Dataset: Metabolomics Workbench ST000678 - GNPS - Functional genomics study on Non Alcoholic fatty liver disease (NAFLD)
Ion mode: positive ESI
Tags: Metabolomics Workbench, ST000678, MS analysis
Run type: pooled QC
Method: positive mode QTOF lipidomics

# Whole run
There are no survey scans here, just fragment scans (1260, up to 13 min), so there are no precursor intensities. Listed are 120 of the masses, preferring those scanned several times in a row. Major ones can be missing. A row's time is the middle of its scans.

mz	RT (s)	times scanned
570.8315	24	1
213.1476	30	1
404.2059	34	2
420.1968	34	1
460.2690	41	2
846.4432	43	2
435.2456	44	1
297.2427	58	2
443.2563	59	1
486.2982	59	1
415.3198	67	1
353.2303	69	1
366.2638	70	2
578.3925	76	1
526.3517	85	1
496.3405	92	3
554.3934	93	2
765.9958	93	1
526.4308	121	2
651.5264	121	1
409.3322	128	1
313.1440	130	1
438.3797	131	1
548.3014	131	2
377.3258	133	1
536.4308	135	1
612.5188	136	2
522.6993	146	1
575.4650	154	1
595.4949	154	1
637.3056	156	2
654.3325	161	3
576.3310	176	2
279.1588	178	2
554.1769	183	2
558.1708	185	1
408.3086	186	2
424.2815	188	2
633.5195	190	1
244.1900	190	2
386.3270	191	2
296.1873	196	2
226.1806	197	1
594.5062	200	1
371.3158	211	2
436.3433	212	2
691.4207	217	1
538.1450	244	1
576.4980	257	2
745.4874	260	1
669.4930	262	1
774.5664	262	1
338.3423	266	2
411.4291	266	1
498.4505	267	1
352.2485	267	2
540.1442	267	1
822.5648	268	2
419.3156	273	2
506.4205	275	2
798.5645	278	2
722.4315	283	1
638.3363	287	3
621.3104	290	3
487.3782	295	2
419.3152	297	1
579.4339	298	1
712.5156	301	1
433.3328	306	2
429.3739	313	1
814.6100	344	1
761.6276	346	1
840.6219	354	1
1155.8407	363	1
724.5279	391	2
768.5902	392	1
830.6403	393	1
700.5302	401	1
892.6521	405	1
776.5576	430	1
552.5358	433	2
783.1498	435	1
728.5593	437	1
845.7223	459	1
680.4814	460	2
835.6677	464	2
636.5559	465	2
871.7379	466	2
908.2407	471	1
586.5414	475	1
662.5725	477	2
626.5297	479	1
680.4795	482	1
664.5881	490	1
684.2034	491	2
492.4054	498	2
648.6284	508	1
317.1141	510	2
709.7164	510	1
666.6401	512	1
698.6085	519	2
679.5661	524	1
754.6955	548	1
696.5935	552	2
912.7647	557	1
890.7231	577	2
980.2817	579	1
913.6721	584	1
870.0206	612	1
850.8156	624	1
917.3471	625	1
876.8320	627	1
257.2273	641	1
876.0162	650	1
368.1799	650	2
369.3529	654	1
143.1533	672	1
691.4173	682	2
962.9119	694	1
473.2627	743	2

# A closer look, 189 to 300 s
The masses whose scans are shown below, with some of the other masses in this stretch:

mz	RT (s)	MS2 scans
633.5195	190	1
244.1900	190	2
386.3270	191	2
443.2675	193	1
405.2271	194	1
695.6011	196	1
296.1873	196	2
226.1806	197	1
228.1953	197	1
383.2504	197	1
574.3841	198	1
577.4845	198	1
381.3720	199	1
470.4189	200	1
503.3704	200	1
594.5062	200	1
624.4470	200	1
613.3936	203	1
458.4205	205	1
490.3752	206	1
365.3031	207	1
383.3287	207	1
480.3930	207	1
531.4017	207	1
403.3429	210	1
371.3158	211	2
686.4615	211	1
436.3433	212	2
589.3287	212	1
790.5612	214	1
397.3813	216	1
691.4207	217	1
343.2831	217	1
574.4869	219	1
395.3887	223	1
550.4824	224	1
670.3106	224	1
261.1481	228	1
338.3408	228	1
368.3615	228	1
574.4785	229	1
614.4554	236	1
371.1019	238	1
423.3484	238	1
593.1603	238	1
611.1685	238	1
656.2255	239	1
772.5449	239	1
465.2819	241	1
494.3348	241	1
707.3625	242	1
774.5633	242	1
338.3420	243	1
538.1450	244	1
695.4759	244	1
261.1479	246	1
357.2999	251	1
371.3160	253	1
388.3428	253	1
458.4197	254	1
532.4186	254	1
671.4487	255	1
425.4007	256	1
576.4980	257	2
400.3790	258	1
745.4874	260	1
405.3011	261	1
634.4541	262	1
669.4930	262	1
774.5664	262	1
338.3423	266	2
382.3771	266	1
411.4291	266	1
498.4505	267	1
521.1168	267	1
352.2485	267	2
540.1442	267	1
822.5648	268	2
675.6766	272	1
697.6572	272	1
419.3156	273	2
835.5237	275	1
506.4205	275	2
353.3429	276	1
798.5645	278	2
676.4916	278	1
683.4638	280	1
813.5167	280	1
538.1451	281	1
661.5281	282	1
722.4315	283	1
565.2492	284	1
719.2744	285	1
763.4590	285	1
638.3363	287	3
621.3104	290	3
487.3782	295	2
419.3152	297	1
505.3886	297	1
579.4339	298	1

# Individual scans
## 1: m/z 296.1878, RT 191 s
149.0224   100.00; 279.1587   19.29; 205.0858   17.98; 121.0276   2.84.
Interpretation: Tentatively Dibutyl phthalate, CCCCOC(=O)c1ccccc1C(=O)OCCCC or a related isomer (C16H22O4, [M+NH4]+). A better scan would help confirm this. Estimated probability 0.67.
Assigned peaks: 149.0224 C8H5O3+; 279.1587 C16H23O4+ (NH3 lost)

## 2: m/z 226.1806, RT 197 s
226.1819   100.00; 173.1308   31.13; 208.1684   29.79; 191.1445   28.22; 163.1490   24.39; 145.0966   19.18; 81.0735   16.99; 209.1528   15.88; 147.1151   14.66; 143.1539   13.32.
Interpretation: Neutral losses: NH3 to 209.1528.

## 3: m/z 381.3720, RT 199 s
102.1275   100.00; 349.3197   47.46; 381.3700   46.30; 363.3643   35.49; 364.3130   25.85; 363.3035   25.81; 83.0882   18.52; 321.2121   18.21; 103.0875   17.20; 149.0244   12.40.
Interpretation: Fragments with one fitting formula: 102.1275 C6H16N+.

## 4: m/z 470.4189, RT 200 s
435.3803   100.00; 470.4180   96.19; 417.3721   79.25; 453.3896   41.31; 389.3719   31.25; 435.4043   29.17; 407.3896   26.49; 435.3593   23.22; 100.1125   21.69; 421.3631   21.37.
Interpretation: Neutral losses: H2O + NH3 to 435.3803. Fragments with one fitting formula: 100.1125 C6H14N+.

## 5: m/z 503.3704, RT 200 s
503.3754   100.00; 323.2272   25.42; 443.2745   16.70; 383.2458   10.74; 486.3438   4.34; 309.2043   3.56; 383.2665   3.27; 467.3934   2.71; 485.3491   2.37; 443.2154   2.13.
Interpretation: Neutral losses: NH3 to 486.3438, HCl to 467.3934.

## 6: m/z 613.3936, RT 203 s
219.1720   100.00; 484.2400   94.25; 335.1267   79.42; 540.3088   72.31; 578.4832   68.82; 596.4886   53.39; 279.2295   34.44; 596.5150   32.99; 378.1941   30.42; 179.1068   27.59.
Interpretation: Not annotated.

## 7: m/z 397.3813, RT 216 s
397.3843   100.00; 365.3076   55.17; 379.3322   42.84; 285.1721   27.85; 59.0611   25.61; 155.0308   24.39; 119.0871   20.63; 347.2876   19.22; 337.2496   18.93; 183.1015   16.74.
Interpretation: Fragments with one fitting formula: 59.0611 C2H7N2+.

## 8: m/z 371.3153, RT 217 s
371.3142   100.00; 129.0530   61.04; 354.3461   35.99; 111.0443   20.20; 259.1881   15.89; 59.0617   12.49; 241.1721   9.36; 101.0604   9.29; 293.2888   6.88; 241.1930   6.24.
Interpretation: Ion formula probably C22H43O4+. This spectrum alone may not be enough to confirm it.

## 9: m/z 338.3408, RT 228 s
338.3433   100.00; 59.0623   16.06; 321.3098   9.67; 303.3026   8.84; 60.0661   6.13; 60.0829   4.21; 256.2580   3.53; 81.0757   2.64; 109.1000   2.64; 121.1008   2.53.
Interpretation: Ion formula probably C22H44NO+.

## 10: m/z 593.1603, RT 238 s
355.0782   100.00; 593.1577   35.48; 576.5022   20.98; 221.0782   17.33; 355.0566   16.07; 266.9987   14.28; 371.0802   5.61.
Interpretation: Likely siloxane background ion. Estimated probability 0.95.

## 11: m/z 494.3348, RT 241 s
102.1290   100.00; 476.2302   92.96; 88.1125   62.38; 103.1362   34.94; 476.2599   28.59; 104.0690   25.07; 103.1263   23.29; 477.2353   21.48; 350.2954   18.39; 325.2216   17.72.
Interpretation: Fragments with one fitting formula: 88.1125 C5H14N+.

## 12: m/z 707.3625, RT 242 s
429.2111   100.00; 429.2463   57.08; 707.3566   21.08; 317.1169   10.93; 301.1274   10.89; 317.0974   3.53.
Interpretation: Tentative formulas, best first: C37H55O13+ 0.55; C35H56NaO13+ 0.13. The first would be C37H54O13 as [M+H]+. Assuming C37H55O13+: assigned ions: 429.2463 C22H37O8+, 429.2111 C21H33O9+, 317.1169 C21H17O3+, 301.1274 C14H21O7+.

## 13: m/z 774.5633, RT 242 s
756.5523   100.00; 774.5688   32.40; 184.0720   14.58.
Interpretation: Probably PC 34:2;O, C42H80NO9P, as [M+H]+. Estimated probability 0.75.
Assigned peaks: 756.5523 C42H79NO8P+ (H2O lost); 774.5688 C42H81NO9P+ precursor

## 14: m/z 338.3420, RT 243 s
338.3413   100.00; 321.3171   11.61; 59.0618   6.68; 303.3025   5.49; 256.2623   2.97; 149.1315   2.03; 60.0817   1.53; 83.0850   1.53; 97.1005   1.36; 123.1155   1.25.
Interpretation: The ion is C22H44NO+.

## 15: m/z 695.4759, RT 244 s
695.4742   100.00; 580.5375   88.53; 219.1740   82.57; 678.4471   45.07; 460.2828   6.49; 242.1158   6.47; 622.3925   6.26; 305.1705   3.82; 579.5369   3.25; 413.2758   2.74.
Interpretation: Ion formula probably C40H63N4O6+. Estimated probability 0.67.
Assigned peaks: 219.1740 C15H23O+; 305.1705 C13H25N2O6+; 678.4471 C40H60N3O6+ (NH3 lost); 695.4742 C40H63N4O6+ precursor

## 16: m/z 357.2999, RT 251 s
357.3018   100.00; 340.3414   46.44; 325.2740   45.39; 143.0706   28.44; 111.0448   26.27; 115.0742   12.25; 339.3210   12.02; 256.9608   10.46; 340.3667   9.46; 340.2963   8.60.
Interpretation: Ion formula probably C21H41O4+.

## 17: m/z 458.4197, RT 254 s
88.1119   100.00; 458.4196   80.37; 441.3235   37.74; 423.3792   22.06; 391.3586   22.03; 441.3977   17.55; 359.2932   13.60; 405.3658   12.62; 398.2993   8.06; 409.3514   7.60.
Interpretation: Ion formula probably C27H56NO4+. Estimated probability 0.51.
Assigned peaks: 391.3586 C26H47O2+; 458.4196 C27H56NO4+ precursor

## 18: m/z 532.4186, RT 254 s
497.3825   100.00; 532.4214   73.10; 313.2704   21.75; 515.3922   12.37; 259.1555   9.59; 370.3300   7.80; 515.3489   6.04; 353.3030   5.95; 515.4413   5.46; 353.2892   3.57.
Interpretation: Tentative formulas, best first: C29H58NO7+ 0.25. Neutral losses: NH3 to 515.3922, H2O + NH3 to 497.3825.

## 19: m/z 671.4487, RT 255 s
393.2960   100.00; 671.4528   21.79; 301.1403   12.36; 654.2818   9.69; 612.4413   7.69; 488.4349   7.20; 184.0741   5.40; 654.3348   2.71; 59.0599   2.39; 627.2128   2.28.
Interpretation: Ion formula probably C38H64NaO8+. Estimated probability 0.69.
Assigned peaks: 301.1403 C16H22NaO4+; 393.2960 C22H42NaO4+; 671.4528 C38H64NaO8+ precursor

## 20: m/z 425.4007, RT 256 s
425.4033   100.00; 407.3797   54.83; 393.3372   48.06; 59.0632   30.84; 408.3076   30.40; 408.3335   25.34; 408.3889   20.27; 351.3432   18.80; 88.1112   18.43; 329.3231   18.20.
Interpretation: Fragments with one fitting formula: 88.1112 C5H14N+.

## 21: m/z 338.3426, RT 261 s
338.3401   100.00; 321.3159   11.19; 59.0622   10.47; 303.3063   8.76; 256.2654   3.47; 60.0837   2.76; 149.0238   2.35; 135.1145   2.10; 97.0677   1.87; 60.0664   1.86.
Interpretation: The ion is C22H44NO+.

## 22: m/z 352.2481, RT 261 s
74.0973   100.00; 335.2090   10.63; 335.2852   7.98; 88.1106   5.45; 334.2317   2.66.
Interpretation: The ion is C20H34NO4+. A better scan would help confirm this. Estimated probability 0.95.
Assigned peaks: 74.0973 C4H12N+

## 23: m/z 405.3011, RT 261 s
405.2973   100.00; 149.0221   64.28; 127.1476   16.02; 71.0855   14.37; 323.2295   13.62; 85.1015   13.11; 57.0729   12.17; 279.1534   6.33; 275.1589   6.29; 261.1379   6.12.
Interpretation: The ion is C25H41O4+. A better scan would help confirm this.

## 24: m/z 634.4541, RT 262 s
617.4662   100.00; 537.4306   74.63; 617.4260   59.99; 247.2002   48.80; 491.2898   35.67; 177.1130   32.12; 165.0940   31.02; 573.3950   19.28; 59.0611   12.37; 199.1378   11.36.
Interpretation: Neutral losses: NH3 to 617.4260. Fragments with one fitting formula: 59.0611 C2H7N2+.

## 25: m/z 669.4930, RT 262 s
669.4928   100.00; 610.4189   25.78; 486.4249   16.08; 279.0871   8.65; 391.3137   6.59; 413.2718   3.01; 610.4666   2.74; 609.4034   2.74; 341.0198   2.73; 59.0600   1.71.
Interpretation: Likely formula C35H71N2O6P ([M+Na]+, ion C35H71N2NaO6P+). Estimated probability 0.79. Likely class: Sphingolipids.
Assigned peaks: 59.0600 C2H7N2+; 610.4189 C32H62NNaO6P+ (C3H9N lost); 669.4928 C35H71N2NaO6P+ precursor

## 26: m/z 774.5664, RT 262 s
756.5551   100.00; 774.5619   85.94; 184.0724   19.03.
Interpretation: Tentatively the lipid PC 34:2;O (C42H80NO9P, [M+H]+). A better scan would help confirm this. Estimated probability 0.70.
Assigned peaks: 184.0724 C5H15NO4P+; 756.5551 C42H79NO8P+ (H2O lost); 774.5619 C42H81NO9P+ precursor

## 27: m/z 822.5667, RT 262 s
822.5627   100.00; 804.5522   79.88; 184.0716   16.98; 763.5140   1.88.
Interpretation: Probably PC 38:6;O, C46H80NO9P, as [M+H]+. Estimated probability 0.83.
Assigned peaks: 804.5522 C46H79NO8P+ (H2O lost); 822.5627 C46H81NO9P+ precursor

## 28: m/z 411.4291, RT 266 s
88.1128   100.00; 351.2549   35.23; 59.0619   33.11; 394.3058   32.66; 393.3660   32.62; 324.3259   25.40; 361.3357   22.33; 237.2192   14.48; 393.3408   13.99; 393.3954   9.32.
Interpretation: Fragments with one fitting formula: 88.1128 C5H14N+.

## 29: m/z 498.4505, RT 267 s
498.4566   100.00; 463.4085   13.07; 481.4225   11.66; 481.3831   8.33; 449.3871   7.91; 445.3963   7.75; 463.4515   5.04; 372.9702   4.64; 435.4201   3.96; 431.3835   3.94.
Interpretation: Neutral losses: NH3 to 481.4225.

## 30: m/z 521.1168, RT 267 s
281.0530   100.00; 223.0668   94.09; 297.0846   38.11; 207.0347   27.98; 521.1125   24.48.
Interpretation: Likely siloxane background ion. A better scan would help confirm this. Estimated probability 0.92.

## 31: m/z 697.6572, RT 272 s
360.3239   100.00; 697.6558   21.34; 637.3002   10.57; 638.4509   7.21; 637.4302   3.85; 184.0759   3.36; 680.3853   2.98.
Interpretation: Ion formula probably C44H86N2NaO2+. Estimated probability 0.89.

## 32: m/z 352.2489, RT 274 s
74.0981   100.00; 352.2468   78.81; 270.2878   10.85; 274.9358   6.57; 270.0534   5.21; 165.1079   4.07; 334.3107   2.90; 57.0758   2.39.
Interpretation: The ion is C20H34NO4+. A better scan would help confirm this.

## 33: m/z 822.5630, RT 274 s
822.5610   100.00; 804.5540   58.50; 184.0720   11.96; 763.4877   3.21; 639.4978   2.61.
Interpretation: Probably PC 38:6;O, C46H80NO9P, as [M+H]+. Estimated probability 0.83.
Assigned peaks: 763.4877 C43H72O9P+ (C3H9N lost); 804.5540 C46H79NO8P+ (H2O lost); 822.5610 C46H81NO9P+ precursor

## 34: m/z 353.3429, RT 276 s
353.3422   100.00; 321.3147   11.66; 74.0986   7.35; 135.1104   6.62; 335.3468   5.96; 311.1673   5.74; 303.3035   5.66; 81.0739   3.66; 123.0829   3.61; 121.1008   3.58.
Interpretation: Fragments with one fitting formula: 121.1008 C9H13+.

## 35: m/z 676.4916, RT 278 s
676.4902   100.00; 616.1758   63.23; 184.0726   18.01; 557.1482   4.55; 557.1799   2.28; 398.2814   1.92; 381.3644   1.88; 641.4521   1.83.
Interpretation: The ion is C36H71NO8P+.

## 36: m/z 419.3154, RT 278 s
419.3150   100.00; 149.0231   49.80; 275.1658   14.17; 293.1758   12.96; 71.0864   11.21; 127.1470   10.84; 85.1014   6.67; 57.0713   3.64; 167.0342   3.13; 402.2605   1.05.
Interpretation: [M+H]+ of C26H42O4; probably Diisononyl phthalate, CC(C)CCCCCCOC(=O)c1ccccc1C(=O)OCCCCCCC(C)C or a near isomer. Estimated probability 0.76.
Assigned peaks: 71.0864 C5H11+; 85.1014 C6H13+; 149.0231 C8H5O3+; 167.0342 C8H7O4+; 293.1758 C17H25O4+ (C9H18 lost); 419.3150 C26H43O4+ precursor

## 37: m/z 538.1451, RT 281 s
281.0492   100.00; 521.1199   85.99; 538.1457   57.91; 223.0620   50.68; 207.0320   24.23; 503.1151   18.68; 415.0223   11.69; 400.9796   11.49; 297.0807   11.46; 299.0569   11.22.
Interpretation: Likely siloxane background ion. Estimated probability 0.95.

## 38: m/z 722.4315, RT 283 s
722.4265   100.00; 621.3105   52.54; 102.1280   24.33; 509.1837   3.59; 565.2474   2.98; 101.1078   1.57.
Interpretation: Level 4: C41H52FN9O2 | [M+H]+.
Assigned peaks: 102.1280 C6H16N+; 509.1837 C27H22FN8O2+; 565.2474 C31H30FN8O2+ (C10H23N lost); 621.3105 C35H38FN8O2+ (C6H15N lost); 722.4265 C41H53FN9O2+ precursor

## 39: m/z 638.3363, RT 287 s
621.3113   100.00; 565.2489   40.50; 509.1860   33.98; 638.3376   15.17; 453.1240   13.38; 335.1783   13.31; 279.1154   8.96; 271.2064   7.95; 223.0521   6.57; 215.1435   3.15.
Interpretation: Ion formula probably C33H54NO7P2+. Estimated probability 0.59.
Assigned peaks: 223.0521 C11H12O3P+; 271.2064 C19H27O+; 453.1240 C21H27O7P2+ (C12H27N lost); 509.1860 C25H35O7P2+ (C8H19N lost); 565.2489 C29H43O7P2+ (C4H11N lost); 621.3113 C33H51O7P2+ (NH3 lost); 638.3376 C33H54NO7P2+ precursor
Chance of each structure for C33H50O7P2 [M+NH4]+: CC(C)(C)c1ccc(OP2OCC3(CO2)COP(=O)(Oc2ccc(C(C)(C)C)cc2C(C)(C)C)OC3)c(C(C)(C)C)c1 (0.39); other (0.61)

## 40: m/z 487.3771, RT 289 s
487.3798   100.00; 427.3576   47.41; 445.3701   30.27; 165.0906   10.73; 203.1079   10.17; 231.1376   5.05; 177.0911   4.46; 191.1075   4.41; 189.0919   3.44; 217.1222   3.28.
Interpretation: The ion is C31H51O4+. Estimated probability 1.00. Likely class: Prenol lipids.
Assigned peaks: 165.0906 C10H13O2+; 177.0911 C11H13O2+; 189.0919 C12H13O2+; 191.1075 C12H15O2+; 217.1222 C14H17O2+; 231.1376 C15H19O2+; 427.3576 C29H47O2+ (C2H4O2 lost); 487.3798 C31H51O4+ precursor

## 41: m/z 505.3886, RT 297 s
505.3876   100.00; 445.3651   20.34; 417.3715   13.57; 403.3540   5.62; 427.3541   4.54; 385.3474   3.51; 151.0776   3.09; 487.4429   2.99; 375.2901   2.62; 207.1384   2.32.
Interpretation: Ion formula probably C31H53O5+. A better scan would help confirm this. Estimated probability 0.88.
Assigned peaks: 207.1384 C13H19O2+; 375.2901 C24H39O3+ (C7H14O2 lost); 385.3474 C27H45O+ (C4H8O4 lost); 417.3715 C28H49O2+ (C3H4O3 lost); 445.3651 C29H49O3+ (C2H4O2 lost); 505.3876 C31H53O5+ precursor

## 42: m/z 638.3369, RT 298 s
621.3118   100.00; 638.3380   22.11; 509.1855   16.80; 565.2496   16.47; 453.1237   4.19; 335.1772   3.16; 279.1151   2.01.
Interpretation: Ion formula probably C33H54NO7P2+. Estimated probability 0.59.
Assigned peaks: 453.1237 C21H27O7P2+ (C12H27N lost); 509.1855 C25H35O7P2+ (C8H19N lost); 565.2496 C29H43O7P2+ (C4H11N lost); 621.3118 C33H51O7P2+ (NH3 lost); 638.3380 C33H54NO7P2+ precursor
Chance of each structure for C33H50O7P2 [M+NH4]+: CC(C)(C)c1ccc(OP2OCC3(CO2)COP(=O)(Oc2ccc(C(C)(C)C)cc2C(C)(C)C)OC3)c(C(C)(C)C)c1 (0.39); other (0.61)

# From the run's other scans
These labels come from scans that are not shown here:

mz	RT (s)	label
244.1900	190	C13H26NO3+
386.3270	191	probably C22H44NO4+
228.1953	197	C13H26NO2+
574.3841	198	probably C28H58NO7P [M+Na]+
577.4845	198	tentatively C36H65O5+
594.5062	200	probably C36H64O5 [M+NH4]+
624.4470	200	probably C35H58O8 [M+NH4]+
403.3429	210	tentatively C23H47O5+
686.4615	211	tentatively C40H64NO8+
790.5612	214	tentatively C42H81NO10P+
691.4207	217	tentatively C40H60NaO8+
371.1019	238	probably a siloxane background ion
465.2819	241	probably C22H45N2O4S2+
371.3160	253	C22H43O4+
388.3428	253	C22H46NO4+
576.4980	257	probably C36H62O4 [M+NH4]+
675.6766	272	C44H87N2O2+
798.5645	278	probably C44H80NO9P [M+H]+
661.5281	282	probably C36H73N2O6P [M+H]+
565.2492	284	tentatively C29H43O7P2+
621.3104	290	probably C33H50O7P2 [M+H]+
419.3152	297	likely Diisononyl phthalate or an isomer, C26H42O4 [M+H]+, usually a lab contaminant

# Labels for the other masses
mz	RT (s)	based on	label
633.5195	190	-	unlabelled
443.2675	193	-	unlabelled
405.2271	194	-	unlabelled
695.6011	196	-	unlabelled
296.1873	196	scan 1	tentatively Dibutyl phthalate or an isomer, C16H22O4 [M+NH4]+, usually a lab contaminant
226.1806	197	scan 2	unlabelled
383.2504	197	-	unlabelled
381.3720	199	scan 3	unlabelled
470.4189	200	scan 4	unlabelled
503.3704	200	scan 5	unlabelled
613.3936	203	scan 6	unlabelled
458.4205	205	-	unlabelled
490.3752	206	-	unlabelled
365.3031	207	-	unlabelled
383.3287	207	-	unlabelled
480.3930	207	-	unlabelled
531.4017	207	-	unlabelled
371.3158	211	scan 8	tentatively C22H43O4+
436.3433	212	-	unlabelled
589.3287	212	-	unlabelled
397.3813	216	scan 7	unlabelled
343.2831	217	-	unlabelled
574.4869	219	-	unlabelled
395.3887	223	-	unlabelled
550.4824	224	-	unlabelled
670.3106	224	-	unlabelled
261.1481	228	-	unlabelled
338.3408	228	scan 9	tentatively C22H44NO+
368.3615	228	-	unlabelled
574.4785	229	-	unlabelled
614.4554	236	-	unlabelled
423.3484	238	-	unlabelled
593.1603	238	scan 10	probably a siloxane background ion
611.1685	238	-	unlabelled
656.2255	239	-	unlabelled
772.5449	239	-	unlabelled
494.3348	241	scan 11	unlabelled
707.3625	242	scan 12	unlabelled
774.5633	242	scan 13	likely PC 34:2;O, C42H80NO9P [M+H]+
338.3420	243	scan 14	probably C22H44NO+
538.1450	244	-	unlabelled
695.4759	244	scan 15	tentatively C40H63N4O6+
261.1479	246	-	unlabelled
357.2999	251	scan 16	tentatively C21H41O4+
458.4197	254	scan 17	tentatively C27H56NO4+
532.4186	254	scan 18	unlabelled
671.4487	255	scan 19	tentatively C38H64NaO8+
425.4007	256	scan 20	unlabelled
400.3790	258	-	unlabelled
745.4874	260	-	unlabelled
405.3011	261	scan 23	probably C25H41O4+
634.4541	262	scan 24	unlabelled
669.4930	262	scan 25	probably C35H71N2O6P [M+Na]+
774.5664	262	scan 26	tentatively PC 34:2;O, C42H80NO9P [M+H]+
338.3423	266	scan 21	probably C22H44NO+
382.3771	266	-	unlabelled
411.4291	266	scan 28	unlabelled
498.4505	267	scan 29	unlabelled
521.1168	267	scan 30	probably a siloxane background ion
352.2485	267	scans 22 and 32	probably C20H34NO4+
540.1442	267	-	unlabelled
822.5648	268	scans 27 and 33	likely PC 38:6;O, C46H80NO9P [M+H]+
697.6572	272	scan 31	tentatively C44H86N2NaO2+
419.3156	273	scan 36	likely Diisononyl phthalate or an isomer, C26H42O4 [M+H]+, usually a lab contaminant
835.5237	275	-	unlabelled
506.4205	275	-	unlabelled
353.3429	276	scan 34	unlabelled
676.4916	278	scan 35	probably C36H71NO8P+
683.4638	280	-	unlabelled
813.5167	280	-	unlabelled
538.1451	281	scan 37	probably a siloxane background ion
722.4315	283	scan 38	probably C41H52FN9O2 [M+H]+
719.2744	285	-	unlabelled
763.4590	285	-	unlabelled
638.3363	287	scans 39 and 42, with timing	probably [M+NH4]+ of the molecule that gives 621.3104 (C33H50O7P2)
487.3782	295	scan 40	C31H51O4+
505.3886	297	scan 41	tentatively C31H53O5+
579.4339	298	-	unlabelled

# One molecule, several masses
- At 290 s, 2 masses probably come from one molecule, C33H50O7P2: 621.3104 [M+H]+ and 638.3363 [M+NH4]+.